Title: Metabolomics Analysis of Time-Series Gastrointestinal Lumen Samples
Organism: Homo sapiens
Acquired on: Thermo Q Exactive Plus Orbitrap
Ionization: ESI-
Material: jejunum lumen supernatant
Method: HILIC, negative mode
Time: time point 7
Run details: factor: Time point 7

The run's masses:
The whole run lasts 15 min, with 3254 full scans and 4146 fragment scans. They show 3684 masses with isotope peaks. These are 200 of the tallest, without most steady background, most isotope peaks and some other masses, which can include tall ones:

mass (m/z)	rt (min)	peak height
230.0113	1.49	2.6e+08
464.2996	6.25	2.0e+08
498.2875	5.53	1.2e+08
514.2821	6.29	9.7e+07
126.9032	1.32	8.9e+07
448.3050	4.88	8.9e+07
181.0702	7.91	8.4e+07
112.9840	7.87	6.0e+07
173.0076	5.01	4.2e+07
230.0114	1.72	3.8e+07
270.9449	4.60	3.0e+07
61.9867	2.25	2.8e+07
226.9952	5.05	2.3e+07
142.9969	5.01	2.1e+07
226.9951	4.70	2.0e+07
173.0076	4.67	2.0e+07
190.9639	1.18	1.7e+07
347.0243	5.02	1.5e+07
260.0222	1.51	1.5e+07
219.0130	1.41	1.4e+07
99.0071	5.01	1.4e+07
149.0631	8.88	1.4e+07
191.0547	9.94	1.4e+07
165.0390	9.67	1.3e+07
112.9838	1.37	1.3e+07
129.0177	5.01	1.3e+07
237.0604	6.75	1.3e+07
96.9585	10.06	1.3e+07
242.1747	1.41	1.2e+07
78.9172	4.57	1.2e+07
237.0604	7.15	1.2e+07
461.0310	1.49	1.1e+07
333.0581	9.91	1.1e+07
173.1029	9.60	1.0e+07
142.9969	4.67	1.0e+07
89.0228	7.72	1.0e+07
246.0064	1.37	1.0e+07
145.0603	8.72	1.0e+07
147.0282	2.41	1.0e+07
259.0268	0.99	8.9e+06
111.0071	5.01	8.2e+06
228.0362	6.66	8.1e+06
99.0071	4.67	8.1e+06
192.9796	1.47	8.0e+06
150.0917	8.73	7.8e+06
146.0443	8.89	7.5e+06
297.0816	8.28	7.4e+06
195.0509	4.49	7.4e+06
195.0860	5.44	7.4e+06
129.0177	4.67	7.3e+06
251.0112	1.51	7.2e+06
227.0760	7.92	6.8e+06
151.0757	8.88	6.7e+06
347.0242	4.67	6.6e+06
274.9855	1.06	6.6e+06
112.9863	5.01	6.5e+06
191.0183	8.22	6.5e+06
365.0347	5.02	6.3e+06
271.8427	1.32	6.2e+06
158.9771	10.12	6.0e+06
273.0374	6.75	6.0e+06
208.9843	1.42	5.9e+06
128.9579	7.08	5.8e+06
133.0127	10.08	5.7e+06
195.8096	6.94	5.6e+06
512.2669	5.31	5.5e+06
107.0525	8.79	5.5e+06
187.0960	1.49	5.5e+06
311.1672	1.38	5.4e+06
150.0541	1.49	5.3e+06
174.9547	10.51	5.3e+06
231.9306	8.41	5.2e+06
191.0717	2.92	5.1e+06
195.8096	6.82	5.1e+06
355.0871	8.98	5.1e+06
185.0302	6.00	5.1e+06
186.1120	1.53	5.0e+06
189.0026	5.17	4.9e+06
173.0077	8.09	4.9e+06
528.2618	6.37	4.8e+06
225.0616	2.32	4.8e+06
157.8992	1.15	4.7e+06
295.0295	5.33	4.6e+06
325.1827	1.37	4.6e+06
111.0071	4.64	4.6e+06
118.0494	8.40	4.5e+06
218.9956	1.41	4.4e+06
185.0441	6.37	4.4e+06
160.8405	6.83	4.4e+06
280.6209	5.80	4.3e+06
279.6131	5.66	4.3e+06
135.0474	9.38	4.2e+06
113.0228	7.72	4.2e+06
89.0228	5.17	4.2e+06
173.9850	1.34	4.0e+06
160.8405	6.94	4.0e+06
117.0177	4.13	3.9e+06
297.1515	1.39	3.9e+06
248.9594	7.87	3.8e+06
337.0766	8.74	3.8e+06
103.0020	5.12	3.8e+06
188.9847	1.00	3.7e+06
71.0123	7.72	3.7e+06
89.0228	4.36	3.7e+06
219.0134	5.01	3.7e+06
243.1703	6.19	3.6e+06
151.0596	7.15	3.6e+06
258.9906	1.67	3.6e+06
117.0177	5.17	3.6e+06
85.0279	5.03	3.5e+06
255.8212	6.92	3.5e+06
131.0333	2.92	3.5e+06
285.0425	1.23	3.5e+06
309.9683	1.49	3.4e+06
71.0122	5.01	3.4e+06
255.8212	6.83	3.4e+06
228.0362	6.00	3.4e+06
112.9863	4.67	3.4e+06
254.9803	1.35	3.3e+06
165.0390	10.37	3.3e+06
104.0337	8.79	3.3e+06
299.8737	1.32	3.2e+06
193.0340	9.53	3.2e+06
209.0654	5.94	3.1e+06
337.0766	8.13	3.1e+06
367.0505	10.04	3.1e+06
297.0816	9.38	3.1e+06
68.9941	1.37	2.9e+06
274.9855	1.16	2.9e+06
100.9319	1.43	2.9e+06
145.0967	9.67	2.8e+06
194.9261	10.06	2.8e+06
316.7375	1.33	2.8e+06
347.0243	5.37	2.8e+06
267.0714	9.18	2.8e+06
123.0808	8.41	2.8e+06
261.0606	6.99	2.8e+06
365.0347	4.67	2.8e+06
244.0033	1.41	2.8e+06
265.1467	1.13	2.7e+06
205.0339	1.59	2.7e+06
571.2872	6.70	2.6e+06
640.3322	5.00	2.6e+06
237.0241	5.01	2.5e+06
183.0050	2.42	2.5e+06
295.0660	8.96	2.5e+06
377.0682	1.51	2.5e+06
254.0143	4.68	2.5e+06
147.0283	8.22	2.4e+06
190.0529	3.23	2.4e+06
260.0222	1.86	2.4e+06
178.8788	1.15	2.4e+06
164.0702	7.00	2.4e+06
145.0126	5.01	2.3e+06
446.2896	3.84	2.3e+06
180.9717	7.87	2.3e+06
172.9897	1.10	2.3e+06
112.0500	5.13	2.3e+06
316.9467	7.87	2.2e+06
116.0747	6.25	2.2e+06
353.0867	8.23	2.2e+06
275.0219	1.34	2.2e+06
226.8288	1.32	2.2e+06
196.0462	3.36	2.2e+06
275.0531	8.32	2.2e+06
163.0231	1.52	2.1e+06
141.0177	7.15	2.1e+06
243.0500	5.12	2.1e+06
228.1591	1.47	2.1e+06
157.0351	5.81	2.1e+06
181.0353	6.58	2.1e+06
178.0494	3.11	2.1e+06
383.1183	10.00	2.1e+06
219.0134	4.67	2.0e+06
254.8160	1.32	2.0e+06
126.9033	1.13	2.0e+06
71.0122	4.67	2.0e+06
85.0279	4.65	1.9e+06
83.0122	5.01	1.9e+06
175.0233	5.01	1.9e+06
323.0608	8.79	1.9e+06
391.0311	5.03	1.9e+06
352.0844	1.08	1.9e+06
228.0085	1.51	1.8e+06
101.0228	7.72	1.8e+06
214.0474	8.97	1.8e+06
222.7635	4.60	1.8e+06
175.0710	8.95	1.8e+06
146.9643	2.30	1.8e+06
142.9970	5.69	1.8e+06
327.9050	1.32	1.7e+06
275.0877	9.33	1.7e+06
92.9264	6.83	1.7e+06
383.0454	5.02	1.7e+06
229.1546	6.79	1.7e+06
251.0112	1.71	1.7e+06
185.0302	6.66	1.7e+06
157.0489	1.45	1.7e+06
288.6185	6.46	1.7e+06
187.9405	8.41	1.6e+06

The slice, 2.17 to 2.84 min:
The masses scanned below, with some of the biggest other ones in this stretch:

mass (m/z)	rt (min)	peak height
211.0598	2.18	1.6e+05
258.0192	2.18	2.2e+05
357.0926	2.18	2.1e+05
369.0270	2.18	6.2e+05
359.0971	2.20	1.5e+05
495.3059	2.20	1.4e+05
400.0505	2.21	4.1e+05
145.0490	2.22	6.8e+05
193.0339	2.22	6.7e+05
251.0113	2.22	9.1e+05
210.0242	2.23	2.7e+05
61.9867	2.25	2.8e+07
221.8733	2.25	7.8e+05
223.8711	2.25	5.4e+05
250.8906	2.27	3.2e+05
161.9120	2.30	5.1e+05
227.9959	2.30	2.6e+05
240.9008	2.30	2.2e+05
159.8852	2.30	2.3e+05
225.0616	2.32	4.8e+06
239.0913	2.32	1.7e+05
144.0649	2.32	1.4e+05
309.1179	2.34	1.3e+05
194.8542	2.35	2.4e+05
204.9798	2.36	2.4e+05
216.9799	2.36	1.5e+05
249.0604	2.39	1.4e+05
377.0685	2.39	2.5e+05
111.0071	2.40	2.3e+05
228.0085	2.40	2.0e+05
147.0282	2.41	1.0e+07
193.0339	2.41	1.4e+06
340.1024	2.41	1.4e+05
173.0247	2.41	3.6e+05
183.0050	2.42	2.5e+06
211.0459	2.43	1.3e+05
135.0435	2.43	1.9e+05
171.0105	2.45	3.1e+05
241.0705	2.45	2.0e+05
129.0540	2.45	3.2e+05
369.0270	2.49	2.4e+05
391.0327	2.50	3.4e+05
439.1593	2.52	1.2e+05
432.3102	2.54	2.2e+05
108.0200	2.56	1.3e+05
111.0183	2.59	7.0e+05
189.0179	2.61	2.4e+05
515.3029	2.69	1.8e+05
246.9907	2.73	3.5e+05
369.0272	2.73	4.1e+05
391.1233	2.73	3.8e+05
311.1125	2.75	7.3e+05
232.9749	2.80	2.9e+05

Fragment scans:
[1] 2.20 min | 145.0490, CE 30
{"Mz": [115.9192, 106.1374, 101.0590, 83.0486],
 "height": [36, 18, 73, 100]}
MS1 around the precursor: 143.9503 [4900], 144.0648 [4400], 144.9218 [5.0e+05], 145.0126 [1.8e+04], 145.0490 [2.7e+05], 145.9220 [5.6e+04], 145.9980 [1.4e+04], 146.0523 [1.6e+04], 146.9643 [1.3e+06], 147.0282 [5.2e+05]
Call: Ion formula C6H9O4-; adduct and structure open. (p = 1.00). Likely class: Fatty Acyls.
Peak assignments: m/z 83.0486 C5H7O- (CH2O3 lost); m/z 101.0590 C5H9O2- (CO2 lost)

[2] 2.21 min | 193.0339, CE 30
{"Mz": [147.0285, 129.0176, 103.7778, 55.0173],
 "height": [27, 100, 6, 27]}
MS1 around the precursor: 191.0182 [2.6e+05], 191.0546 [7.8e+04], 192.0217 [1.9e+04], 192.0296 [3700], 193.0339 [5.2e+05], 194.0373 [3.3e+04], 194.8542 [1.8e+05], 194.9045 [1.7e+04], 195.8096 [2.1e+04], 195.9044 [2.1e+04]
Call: Ion formula C6H9O7-; adduct and structure open. (p = 1.00).
Peak assignments: m/z 55.0173 C3H3O- (C3H6O6 lost); m/z 129.0176 C5H5O4- (CH2O2 + H2O lost); m/z 147.0285 C5H7O5- (CH2O2 lost)

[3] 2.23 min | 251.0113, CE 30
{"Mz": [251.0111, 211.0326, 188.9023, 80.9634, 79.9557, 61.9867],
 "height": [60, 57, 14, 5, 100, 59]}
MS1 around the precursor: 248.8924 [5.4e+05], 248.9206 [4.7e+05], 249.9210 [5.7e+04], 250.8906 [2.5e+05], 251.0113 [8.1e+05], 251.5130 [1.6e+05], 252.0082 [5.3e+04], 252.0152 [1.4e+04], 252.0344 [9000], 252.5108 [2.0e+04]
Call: Likely inorganic or metal-containing ion. (p = 0.80)

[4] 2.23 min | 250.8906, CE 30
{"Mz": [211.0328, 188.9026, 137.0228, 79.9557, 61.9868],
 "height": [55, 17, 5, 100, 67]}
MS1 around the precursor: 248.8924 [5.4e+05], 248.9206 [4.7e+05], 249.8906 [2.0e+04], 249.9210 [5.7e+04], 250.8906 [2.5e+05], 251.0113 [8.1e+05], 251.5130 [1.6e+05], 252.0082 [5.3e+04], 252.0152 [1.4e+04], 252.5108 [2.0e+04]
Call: Likely inorganic or metal-containing ion. (p = 0.80) The spectrum may be mixed.

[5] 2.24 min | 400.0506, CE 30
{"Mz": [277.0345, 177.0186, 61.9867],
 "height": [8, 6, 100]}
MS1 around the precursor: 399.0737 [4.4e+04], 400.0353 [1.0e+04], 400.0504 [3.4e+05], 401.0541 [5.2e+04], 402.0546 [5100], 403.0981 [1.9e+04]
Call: Best ion formula, uncertain: C15H14NO12-. (p = 0.57).
Peak assignments: m/z 177.0186 C9H5O4-; m/z 277.0345 C13H9O7- (C2H5NO5 lost)

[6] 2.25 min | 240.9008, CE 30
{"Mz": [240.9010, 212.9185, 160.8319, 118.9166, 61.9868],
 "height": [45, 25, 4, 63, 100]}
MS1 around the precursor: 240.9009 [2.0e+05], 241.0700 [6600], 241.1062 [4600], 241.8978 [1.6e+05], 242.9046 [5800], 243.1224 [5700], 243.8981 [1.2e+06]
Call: Likely inorganic or metal-containing ion. (p = 0.80)

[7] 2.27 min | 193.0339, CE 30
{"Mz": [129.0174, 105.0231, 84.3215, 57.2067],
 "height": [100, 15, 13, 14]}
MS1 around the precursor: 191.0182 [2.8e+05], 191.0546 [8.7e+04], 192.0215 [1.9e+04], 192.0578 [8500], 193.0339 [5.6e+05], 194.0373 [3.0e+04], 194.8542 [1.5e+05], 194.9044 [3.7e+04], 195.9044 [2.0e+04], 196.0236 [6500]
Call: Ion formula C6H9O7-; adduct and structure open. A better scan would help confirm this. (p = 0.97).
Peak assignments: m/z 129.0174 C5H5O4- (CH2O2 + H2O lost)

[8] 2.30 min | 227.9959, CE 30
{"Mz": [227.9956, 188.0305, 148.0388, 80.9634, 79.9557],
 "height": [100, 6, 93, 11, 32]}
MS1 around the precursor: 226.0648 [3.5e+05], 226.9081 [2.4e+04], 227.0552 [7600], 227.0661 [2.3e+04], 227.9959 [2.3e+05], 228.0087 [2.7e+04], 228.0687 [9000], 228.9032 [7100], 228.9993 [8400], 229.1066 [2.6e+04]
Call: Ion C8H6NO5S-, likely [M-H]- of C8H7NO5S; structure open. (p = 0.99).
Peak assignments: m/z 80.9634 HO3S- (C8H5NO2 lost); m/z 148.0388 C8H6NO2- (SO3 lost); m/z 227.9956 C8H6NO5S- precursor
Possible structures for C8H7NO5S [M-H]- (probability): (2-oxo-1,3-dihydroindol-5-yl) hydrogen sulfate, O=C1Cc2cc(OS(=O)(=O)O)ccc2N1 24%; (5-hydroxy-1H-indol-6-yl) hydrogen sulfate, O=S(=O)(O)Oc1cc2[nH]ccc2cc1O 6%; 5,6-dihydroxyindole-1-sulfonic acid, O=S(=O)(O)n1ccc2cc(O)c(O)cc21 5%; something else 65%

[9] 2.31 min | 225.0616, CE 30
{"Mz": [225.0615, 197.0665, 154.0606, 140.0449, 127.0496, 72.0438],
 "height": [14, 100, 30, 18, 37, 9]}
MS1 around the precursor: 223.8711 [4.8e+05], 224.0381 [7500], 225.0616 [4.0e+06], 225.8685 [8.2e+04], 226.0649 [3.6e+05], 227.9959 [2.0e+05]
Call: Ion formula C8H9N4O4-; adduct and structure open. (p = 1.00). Likely class: Organonitrogen compounds.
Peak assignments: m/z 72.0438 C3H6NO- (C5H3N3O3 lost); m/z 127.0496 C5H7N2O2- (C3H2N2O2 lost); m/z 140.0449 C5H6N3O2- (C3H3NO2 lost); m/z 154.0606 C6H8N3O2- (C2HNO2 lost); m/z 197.0665 C7H9N4O3- (CO lost); m/z 225.0615 C8H9N4O4- precursor

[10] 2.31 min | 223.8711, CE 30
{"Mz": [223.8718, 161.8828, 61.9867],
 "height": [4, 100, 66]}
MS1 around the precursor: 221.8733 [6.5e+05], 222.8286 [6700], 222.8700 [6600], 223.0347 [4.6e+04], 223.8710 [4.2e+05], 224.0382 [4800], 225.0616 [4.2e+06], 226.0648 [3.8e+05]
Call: Likely inorganic or metal-containing ion. (p = 0.65)

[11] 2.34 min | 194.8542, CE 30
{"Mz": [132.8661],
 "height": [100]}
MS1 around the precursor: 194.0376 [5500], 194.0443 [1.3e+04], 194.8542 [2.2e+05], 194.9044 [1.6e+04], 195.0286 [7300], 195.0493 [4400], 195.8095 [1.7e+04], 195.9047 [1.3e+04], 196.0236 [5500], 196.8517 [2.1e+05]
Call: Likely inorganic or metal-containing ion. A better scan would help confirm this. (p = 0.78)

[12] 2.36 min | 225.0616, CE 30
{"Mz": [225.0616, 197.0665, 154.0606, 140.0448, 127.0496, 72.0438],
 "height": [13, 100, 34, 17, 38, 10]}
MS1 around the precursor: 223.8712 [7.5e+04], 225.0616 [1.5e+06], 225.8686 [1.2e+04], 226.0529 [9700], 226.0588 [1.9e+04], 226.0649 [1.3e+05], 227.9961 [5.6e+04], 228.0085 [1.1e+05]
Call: Ion formula C8H9N4O4-; adduct and structure open. (p = 1.00). Likely class: Organonitrogen compounds.
Peak assignments: m/z 72.0438 C3H6NO- (C5H3N3O3 lost); m/z 127.0496 C5H7N2O2- (C3H2N2O2 lost); m/z 140.0448 C5H6N3O2- (C3H3NO2 lost); m/z 154.0606 C6H8N3O2- (C2HNO2 lost); m/z 197.0665 C7H9N4O3- (CO lost); m/z 225.0616 C8H9N4O4- precursor

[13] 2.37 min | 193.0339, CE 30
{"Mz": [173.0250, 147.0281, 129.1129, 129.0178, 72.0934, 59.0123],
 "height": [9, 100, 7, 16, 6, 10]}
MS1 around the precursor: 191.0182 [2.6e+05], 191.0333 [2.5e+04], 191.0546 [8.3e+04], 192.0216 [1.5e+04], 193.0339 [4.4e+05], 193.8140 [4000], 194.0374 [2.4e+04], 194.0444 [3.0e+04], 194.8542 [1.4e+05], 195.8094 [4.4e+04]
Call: Ion formula C6H9O7-; adduct and structure open. (p = 0.99).
Peak assignments: m/z 59.0123 C2H3O2- (C4H6O5 lost); m/z 129.0178 C5H5O4- (CH2O2 + H2O lost); m/z 147.0281 C5H7O5- (CH2O2 lost)

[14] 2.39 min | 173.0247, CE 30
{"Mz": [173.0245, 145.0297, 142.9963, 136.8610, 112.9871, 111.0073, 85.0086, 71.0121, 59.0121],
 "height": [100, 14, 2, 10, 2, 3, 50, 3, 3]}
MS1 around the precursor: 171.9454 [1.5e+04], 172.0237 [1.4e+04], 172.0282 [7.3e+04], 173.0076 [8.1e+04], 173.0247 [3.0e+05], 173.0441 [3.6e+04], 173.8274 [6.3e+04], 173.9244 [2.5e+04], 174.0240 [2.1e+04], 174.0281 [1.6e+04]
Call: Precursor loses CO to 145.0297. Low-mass fragments fit 71.0121 C3H3O2-, 59.0121 C2H3O2-.

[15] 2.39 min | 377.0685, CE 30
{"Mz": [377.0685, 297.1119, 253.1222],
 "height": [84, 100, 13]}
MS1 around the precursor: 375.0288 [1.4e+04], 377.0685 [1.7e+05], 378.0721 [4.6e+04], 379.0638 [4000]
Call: Ion C18H17O7S-, likely [M-H]- of C18H18O7S; structure open. (p = 0.99).
Peak assignments: m/z 253.1222 C17H17O2- (CO5S lost); m/z 297.1119 C18H17O4- (SO3 lost); m/z 377.0685 C18H17O7S- precursor
Possible structures for C18H18O7S [M-H]- (probability): Enterolactone 3''-sulfate, O=C1OCC(Cc2cccc(OS(=O)(=O)O)c2)C1Cc1cccc(O)c1 22%; Enterolactone 3'-sulfate, O=C1OCC(Cc2cccc(O)c2)C1Cc1cccc(OS(=O)(=O)O)c1 22%; something else 56%

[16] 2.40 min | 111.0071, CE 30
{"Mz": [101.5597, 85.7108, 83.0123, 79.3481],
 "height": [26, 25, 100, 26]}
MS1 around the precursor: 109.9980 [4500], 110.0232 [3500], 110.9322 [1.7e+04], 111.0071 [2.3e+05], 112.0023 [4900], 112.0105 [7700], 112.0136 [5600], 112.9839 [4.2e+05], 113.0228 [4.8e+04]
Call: Best ion formula, uncertain: C5H3O3-. Possibly formed in the source. (p = 0.81).
Peak assignments: m/z 83.0123 C4H3O2- (CO lost)

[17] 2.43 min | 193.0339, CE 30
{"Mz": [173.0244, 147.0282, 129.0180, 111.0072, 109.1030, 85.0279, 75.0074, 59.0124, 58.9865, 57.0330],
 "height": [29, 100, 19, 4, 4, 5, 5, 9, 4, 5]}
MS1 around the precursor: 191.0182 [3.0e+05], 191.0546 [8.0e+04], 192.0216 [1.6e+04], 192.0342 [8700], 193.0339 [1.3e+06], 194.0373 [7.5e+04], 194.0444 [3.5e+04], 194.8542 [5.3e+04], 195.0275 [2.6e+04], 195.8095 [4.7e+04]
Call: [M+HCOO]- of C5H8O5. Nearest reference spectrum Ribono-1,4-lactone, O=C1OC(CO)C(O)C1O; the fit is partial, so an isomer is as likely. (Organic oxygen compounds / Organooxygen compounds).
Peak assignments: m/z 57.0330 C3H5O- (C3H4O6 lost); m/z 59.0124 C2H3O2- (C4H6O5 lost); m/z 75.0074 C2H3O3- (C4H6O4 lost); m/z 85.0279 C4H5O2- (C2H4O5 lost); m/z 111.0072 C5H3O3-; m/z 129.0180 C5H5O4- (CH2O2 + H2O lost); m/z 147.0282 C5H7O5- (CH2O2 lost)

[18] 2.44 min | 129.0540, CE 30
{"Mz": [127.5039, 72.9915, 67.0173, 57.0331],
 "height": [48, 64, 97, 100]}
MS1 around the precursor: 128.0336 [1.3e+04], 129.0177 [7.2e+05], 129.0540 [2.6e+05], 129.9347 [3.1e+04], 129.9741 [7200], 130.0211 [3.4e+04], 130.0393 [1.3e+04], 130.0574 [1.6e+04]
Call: Best ion formula, uncertain: C6H9O3-. (p = 0.68) The spectrum may be mixed.
Peak assignments: m/z 57.0331 C3H5O- (C3H4O2 lost); m/z 67.0173 C4H3O- (C2H6O2 lost); m/z 72.9915 C2HO3- (C4H8 lost)
Possible structures for C6H10O3 [M-H]- (probability): 3-methyloxolane-2-carboxylic acid, CC1CCOC1C(=O)O 12%; 4-Acetylbutyric acid, CC(=O)CCCC(=O)O 4%; something else 84%

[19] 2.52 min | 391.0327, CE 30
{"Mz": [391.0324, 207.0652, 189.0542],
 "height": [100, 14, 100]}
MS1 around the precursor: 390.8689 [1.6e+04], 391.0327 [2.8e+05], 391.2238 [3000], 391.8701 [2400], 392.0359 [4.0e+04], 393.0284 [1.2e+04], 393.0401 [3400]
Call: Ion C14H15O11S-, likely [M-H]- of C14H16O11S; structure open. (p = 0.82).
Peak assignments: m/z 189.0542 C11H9O3-; m/z 391.0324 C14H15O11S- precursor

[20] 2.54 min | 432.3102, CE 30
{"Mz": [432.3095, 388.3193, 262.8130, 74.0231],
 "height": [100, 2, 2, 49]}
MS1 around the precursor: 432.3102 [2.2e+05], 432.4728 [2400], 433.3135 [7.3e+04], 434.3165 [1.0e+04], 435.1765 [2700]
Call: [M-H]- of C26H43NO4: Glycolithocholic acid, CC(CCC(=O)NCC(=O)O)C1CCC2C3CCC4CC(O)CCC4(C)C3CCC12C, or an isomer much like it. (p = 0.91). Likely class: Steroids and steroid derivatives.
Peak assignments: m/z 74.0231 C2H4NO2-; m/z 388.3193 C25H42NO2- (CO2 lost); m/z 432.3095 C26H42NO4- precursor
Possible structures for C26H43NO4 [M-H]- (probability): Glycolithocholic acid, CC(CCC(=O)NCC(=O)O)C1CCC2C3CCC4CC(O)CCC4(C)C3CCC12C 47%; CC(CC(O)C(=O)NCC(=O)O)C1CCC2C3CCC4CCCCC4(C)C3CCC12C 5%; something else 48%

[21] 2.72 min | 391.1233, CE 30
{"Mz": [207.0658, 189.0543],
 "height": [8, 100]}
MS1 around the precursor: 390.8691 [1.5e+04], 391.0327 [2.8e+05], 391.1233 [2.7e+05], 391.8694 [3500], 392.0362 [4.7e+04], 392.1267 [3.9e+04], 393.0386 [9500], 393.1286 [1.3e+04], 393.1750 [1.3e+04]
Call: Ranked ion formulas (unconfirmed): C16H23O11-, score 0.66; C17H19N4O7-, score 0.30. The first would be C16H24O11 as [M-H]-. Assuming C16H23O11-: assigned product ions: 207.0658 C11H11O4-, 189.0543 C11H9O3-. The spectrum may be mixed.

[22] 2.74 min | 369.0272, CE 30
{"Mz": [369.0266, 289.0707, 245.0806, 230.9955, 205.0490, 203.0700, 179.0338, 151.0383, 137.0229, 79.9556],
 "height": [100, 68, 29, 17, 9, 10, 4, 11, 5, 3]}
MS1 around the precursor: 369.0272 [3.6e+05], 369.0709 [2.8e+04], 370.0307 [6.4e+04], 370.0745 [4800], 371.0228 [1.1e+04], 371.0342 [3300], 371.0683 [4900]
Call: Tentatively Catechin 3'-sulfate, O=S(=O)(O)Oc1cc(C2Oc3cc(O)cc(O)c3CC2O)ccc1O or a related isomer (C15H14O9S, [M-H]-). (p = 0.52). Likely class: Flavonoids.
Peak assignments: m/z 137.0229 C7H5O3-; m/z 151.0383 C8H7O3-; m/z 179.0338 C9H7O4- (C6H6O5S lost); m/z 203.0700 C12H11O3- (C3H2O6S lost); m/z 205.0490 C11H9O4- (C4H4O5S lost); m/z 230.9955 C8H7O6S- (C7H6O3 lost); m/z 245.0806 C14H13O4- (CO5S lost); m/z 289.0707 C15H13O6- (SO3 lost); m/z 369.0266 C15H13O9S- precursor

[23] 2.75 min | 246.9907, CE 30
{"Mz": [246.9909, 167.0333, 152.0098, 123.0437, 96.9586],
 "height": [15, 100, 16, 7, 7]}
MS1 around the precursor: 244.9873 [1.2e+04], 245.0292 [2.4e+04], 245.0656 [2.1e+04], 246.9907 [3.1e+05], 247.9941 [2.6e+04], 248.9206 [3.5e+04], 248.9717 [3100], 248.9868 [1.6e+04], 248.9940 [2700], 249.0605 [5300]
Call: Level 2: vanillic acid sulfateacid lactone | C8H8O7S | [M-H]- | COc1cc(C(=O)O)ccc1OS(=O)(=O)O Alternative with the same formula: 5-Methoxysalicylic acid sulfate (COc1ccc(OS(=O)(=O)O)c(C(=O)O)c1). Belongs to Benzenoids / Benzene and substituted derivatives.
Peak assignments: m/z 96.9586 HO4S- (C8H6O3 lost); m/z 123.0437 C7H7O2- (CO5S lost); m/z 167.0333 C8H7O4- (SO3 lost); m/z 246.9909 C8H7O7S- precursor

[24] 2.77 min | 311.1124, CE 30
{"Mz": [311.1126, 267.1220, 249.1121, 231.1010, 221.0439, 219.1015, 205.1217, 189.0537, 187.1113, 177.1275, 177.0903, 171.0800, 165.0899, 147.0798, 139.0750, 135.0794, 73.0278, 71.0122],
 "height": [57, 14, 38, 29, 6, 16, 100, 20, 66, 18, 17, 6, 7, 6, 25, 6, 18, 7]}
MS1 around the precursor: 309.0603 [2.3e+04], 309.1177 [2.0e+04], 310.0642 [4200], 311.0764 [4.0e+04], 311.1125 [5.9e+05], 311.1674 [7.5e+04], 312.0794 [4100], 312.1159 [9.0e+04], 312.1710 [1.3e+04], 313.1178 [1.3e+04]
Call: Ion C15H19O7-, likely [M-H]- of C15H20O7; structure open. (p = 0.72).
Peak assignments: m/z 71.0122 C3H3O2-; m/z 73.0278 C3H5O2-; m/z 135.0794 C9H11O- (C6H8O6 lost); m/z 139.0750 C8H11O2- (C7H8O5 lost); m/z 147.0798 C10H11O- (C5H8O6 lost); m/z 165.0899 C10H13O2- (C5H6O5 lost); m/z 171.0800 C12H11O- (C3H8O6 lost); m/z 177.0903 C11H13O2- (C4H6O5 lost); m/z 177.1275 C12H17O- (C3H2O6 lost); m/z 187.1113 C13H15O- (C2H4O6 lost); m/z 189.0537 C11H9O3- (C4H10O4 lost); m/z 205.1217 C13H17O2- (C2H2O5 lost); m/z 219.1015 C13H15O3- (C2H4O4 lost); m/z 221.0439 C11H9O5- (C4H10O2 lost); m/z 231.1010 C14H15O3- (CH4O4 lost); m/z 249.1121 C14H17O4- (CH2O3 lost); m/z 267.1220 C14H19O5- (CO2 lost); m/z 311.1126 C15H19O7- precursor

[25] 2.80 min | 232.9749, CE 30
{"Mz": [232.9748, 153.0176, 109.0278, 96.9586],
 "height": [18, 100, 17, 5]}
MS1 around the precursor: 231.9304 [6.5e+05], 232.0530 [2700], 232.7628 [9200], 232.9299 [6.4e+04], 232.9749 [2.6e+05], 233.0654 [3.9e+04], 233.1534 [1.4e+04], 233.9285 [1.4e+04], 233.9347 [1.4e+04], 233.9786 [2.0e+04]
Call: Ion C7H5O7S-, likely [M-H]- of C7H6O7S; structure open. (p = 0.97). Likely class: Organic sulfuric acids and derivatives.
Peak assignments: m/z 96.9586 HO4S- (C7H4O3 lost); m/z 109.0278 C6H5O2- (CO5S lost); m/z 153.0176 C7H5O4- (SO3 lost); m/z 232.9748 C7H5O7S- precursor
Possible structures for C7H6O7S [M-H]- (probability): 3,5-Dihydroxybenzoic acid sulfate, O=C(O)c1cc(O)cc(OS(=O)(=O)O)c1 37%; 4-Hydroxy-3-(sulfooxy)benzoic acid, O=C(O)c1ccc(O)c(OS(=O)(=O)O)c1 5%; O=C(O)c1ccc(OS(=O)(=O)O)c(O)c1 4%; something else 54%

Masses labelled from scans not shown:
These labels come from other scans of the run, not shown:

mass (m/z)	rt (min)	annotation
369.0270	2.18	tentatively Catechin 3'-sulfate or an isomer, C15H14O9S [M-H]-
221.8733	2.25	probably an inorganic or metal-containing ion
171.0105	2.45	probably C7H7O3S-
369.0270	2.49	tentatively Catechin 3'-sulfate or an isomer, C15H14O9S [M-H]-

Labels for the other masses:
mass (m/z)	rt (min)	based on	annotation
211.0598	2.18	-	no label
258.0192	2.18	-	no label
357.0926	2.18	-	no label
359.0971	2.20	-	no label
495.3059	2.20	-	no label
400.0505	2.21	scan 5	tentatively C15H14NO12-
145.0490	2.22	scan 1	C6H9O4-
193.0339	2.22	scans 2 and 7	C6H9O7-
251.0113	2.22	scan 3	probably an inorganic or metal-containing ion
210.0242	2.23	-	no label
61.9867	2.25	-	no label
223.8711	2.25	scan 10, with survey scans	probably an isotope peak of 221.8733
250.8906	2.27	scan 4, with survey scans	probably an isotope peak of 248.8924
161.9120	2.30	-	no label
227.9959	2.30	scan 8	probably C8H7NO5S [M-H]-
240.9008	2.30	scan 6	probably an inorganic or metal-containing ion
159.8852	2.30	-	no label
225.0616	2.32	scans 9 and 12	C8H9N4O4-
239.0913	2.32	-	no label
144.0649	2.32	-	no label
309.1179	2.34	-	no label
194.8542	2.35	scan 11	probably an inorganic or metal-containing ion
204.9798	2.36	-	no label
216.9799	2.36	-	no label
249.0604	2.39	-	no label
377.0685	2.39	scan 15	probably C18H18O7S [M-H]-
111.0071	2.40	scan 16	tentatively C5H3O3-
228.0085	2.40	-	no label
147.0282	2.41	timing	probably [M-H]- of the molecule that gives 193.0339 (tentatively Ribono-1,4-lactone or an isomer)
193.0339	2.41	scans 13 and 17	tentatively Ribono-1,4-lactone or an isomer, C5H8O5 [M+HCOO]-
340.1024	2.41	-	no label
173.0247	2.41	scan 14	no label
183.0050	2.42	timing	probably [M+Cl]- of the molecule that gives 193.0339 (tentatively Ribono-1,4-lactone or an isomer)
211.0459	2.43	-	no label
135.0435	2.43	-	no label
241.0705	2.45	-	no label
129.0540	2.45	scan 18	tentatively C6H9O3- (the spectrum may be mixed)
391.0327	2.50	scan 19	probably C14H16O11S [M-H]-
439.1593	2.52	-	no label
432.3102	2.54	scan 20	Glycolithocholic acid or an isomer, C26H43NO4 [M-H]-
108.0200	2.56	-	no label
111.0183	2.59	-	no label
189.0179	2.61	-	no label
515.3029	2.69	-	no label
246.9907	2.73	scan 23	putatively vanillic acid sulfateacid lactone or an isomer, C8H8O7S [M-H]-
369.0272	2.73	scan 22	tentatively Catechin 3'-sulfate or an isomer, C15H14O9S [M-H]-
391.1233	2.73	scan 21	no label
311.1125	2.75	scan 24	probably C15H20O7 [M-H]-
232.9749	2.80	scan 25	probably C7H6O7S [M-H]-

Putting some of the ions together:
- At 2.41 min, 3 masses probably come from one molecule, tentatively Ribono-1,4-lactone or an isomer (C5H8O5): 193.0339 [M+HCOO]-, 147.0282 [M-H]- and 183.0050 [M+Cl]-.